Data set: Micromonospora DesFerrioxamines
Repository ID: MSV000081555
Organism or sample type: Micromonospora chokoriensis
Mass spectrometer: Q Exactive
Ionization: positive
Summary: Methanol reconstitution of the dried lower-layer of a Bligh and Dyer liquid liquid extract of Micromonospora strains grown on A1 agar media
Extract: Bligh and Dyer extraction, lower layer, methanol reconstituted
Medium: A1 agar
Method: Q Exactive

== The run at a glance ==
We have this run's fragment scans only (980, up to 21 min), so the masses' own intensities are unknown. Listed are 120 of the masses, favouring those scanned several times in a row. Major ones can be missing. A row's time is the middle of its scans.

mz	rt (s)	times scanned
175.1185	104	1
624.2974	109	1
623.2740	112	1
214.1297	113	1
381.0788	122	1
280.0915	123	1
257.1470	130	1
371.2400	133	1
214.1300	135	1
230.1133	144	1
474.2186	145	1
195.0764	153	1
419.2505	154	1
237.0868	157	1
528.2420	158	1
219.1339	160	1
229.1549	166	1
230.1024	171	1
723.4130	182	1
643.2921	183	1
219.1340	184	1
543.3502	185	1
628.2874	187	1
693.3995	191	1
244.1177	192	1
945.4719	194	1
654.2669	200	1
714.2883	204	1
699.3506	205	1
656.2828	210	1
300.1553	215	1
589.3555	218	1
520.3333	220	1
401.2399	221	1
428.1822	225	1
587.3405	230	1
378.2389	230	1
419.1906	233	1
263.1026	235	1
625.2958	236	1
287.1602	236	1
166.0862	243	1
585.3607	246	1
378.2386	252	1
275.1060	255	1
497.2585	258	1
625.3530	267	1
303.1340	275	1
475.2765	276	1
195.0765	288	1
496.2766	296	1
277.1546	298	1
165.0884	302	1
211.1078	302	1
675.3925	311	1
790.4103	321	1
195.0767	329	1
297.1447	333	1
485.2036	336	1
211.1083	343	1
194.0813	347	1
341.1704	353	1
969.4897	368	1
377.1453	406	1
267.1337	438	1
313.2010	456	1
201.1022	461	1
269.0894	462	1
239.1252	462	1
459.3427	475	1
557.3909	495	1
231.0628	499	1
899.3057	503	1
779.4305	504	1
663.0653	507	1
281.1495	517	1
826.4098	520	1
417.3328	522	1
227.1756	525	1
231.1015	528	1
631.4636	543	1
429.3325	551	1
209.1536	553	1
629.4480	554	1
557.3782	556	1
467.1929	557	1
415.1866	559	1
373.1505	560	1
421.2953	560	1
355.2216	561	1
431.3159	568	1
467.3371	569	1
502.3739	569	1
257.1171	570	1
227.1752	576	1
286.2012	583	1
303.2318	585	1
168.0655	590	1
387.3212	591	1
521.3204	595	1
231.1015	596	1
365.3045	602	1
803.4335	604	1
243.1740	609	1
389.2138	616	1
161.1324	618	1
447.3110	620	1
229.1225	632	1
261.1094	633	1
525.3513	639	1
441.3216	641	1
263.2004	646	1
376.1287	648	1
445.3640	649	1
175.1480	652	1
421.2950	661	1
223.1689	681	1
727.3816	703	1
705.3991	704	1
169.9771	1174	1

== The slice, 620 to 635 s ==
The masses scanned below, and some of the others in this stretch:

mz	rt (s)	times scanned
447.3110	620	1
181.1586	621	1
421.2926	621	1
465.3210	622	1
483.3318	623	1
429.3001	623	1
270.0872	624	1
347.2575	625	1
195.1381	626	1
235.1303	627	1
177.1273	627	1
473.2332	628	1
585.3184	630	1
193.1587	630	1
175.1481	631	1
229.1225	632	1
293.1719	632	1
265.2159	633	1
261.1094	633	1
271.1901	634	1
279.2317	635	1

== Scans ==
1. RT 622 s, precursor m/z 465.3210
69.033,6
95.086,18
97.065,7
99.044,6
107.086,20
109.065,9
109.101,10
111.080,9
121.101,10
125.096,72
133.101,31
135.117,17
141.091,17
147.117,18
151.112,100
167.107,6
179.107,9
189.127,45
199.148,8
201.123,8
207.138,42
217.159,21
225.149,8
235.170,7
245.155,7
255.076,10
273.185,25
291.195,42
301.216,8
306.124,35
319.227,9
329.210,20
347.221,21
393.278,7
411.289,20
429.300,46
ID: Best ion formula, uncertain: C27H45O6+.

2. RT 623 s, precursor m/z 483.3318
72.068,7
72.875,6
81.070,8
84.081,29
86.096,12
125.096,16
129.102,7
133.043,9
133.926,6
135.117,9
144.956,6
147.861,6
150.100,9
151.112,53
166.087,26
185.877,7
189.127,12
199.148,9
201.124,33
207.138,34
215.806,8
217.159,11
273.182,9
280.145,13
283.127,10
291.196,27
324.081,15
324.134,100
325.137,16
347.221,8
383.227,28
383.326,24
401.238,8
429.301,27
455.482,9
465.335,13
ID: Mass differences fit 3 H2O to 429.301. Small ions: 166.087 C9H12NO2+, 151.112 C10H15O+, 125.096 C8H13O+, 86.096 C5H12N+, 84.081 C5H10N+. Often a marker: 84.081 (lysine or pipecolate immonium); isomers are possible.

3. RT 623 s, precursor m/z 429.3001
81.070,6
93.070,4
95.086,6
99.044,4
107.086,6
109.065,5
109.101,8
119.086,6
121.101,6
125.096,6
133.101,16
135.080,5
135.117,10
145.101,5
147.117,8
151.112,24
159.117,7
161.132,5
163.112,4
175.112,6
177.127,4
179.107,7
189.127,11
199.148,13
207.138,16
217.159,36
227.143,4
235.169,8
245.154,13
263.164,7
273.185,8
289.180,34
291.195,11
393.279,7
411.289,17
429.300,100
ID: Composition C27H41O4+; not identified further.

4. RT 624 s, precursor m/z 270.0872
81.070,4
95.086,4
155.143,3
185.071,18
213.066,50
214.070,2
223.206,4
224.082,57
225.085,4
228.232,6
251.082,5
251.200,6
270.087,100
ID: Ion C14H12N3O3+, likely [M+H]+ of C14H11N3O3; structure open.
Chance of each structure for C14H11N3O3 [M+H]+: O=C(O)CNC(=O)c1nccc2c1[nH]c1ccccc12 (in silico), p=0.13; O=C(O)CNC(=O)c1cc2c(cn1)[nH]c1ccccc12 (in silico), p=0.07; not listed, p=0.80

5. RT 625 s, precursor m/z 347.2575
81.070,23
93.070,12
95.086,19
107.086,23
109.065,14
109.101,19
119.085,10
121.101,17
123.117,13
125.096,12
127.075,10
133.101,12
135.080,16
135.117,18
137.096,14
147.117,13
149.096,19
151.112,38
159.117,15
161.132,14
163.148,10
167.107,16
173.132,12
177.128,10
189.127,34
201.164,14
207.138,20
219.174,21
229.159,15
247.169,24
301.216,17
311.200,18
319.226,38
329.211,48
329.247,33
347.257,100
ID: Composition C22H35O3+; not identified further.

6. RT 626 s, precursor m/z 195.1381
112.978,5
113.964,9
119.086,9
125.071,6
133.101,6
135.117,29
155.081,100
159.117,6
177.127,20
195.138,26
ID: Ion C12H19O2+, likely [M+H]+ of C12H18O2; structure open.

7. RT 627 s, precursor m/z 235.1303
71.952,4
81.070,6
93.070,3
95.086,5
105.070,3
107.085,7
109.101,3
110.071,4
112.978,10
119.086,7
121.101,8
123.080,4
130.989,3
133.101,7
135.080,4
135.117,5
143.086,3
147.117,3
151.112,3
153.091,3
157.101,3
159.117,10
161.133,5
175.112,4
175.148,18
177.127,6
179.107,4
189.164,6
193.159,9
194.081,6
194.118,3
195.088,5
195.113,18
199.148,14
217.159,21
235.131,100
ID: Best ion formula, uncertain: C12H20NaO3+. The call may need more than this one scan.

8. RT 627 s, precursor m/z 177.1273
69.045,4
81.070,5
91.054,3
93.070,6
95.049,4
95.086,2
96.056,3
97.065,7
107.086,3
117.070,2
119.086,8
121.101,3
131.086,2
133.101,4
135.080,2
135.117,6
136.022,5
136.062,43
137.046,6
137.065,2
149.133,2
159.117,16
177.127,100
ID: Comes out with scan 6, and together they fit one molecule, C12H18O2, as [M+H]+ there and [M+H-H2O]+ here. That would make the ion C12H17O+.

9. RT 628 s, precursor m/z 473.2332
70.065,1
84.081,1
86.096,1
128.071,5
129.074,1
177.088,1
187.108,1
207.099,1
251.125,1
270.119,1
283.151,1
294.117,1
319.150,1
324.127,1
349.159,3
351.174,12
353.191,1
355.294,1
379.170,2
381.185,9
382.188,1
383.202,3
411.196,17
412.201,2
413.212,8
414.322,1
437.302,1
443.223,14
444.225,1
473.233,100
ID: Mass differences fit CH2O to 443.223, C2H4O2 to 413.212. Small ions: 128.071 C6H10NO2+, 86.096 C5H12N+, 84.081 C5H10N+, 70.065 C4H8N+.

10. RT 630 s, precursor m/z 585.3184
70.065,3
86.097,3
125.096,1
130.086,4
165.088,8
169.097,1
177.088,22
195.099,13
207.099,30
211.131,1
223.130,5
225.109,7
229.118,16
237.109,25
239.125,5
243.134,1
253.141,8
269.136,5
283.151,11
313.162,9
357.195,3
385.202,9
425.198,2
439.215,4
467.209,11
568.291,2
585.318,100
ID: Small ions: 130.086 C6H12NO2+, 86.097 C5H12N+, 70.065 C4H8N+.

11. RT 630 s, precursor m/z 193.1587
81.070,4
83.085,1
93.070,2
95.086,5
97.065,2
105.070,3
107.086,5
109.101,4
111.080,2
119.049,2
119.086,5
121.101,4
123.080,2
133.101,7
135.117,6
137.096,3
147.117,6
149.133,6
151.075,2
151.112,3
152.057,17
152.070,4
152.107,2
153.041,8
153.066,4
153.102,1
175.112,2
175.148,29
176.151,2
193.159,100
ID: Composition C13H21O+; not identified further.

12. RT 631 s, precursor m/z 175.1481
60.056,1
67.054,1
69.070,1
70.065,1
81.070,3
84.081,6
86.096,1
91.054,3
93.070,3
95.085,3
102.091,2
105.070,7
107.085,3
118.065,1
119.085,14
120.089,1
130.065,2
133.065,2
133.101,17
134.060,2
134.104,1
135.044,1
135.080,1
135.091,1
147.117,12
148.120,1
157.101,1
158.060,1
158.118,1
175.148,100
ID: Mass differences fit C2H4 to 147.117, C3H6 to 133.101, C4H8 to 119.085, C5H8 to 107.085. Small ions: 147.117 C11H15+, 133.101 C10H13+, 119.085 C9H11+, 105.070 C8H9+, 81.070 C6H9+.

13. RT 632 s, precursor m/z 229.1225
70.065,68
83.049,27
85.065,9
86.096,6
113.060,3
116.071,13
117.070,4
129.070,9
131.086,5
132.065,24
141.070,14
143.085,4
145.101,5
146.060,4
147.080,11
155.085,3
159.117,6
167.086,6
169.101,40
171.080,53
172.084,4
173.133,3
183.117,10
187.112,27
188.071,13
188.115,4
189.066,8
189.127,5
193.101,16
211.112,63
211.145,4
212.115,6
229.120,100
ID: Mass differences fit H2O to 211.112, 2 H2O to 193.101, C2H2O to 187.112, C2H4O2 to 169.101. Small ions: 169.101 C13H13+, 141.070 C11H9+, 129.070 C10H9+, 83.049 C5H7O+, 70.065 C4H8N+. Often a marker: 70.065 (proline immonium); isomers are possible.

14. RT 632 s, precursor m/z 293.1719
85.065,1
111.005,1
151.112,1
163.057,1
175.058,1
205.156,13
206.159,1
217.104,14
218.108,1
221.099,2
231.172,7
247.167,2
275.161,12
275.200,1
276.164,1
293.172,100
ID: Ion C15H26NaO4+, likely [M+Na]+ of C15H26O4; structure open.

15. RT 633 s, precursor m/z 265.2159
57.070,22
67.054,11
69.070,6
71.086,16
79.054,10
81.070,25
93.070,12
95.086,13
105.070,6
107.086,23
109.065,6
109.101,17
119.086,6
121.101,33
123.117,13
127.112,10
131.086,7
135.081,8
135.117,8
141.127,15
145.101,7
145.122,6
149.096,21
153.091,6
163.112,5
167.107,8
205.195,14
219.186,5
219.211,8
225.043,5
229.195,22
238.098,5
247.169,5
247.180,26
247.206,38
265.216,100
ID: Composition C17H29O2+; not identified further.

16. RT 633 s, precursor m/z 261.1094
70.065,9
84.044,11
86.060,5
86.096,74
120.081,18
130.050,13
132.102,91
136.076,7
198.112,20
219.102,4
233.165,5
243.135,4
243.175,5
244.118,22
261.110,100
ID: Small ions: 132.102 C6H14NO2+, 130.050 C5H8NO3+, 120.081 C8H10N+, 86.096 C5H12N+, 84.044 C4H6NO+. Often a marker: 120.081 (phenylalanine immonium), 86.096 (leucine or isoleucine immonium); isomers are possible.

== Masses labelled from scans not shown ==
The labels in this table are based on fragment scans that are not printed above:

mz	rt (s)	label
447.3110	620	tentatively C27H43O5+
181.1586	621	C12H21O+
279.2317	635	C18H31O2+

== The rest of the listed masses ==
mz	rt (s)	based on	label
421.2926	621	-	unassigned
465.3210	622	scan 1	tentatively C27H45O6+
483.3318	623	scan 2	unassigned
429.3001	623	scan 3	C27H41O4+
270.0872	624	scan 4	probably C14H11N3O3 [M+H]+
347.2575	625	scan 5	C22H35O3+
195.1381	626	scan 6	probably C12H18O2 [M+H]+
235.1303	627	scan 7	tentatively C12H20NaO3+
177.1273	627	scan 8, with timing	probably [M+H-H2O]+ of the molecule that gives 195.1381 (C12H18O2)
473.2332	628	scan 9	unassigned
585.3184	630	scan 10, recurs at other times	unassigned (perhaps background, or a peak's tail)
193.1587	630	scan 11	C13H21O+
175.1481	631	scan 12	unassigned
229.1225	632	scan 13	unassigned
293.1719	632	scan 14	probably C15H26O4 [M+Na]+
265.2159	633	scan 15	C17H29O2+
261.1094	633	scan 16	unassigned
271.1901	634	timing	probably [M+H]+ of the molecule that gives 293.1719 (C15H26O4)

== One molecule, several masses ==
- At 626 s, 2 masses probably come from one molecule, C12H18O2: 195.1381 [M+H]+ and 177.1273 [M+H-H2O]+.
- At 632 s, 2 masses probably come from one molecule, C15H26O4: 293.1719 [M+Na]+ and 271.1901 [M+H]+.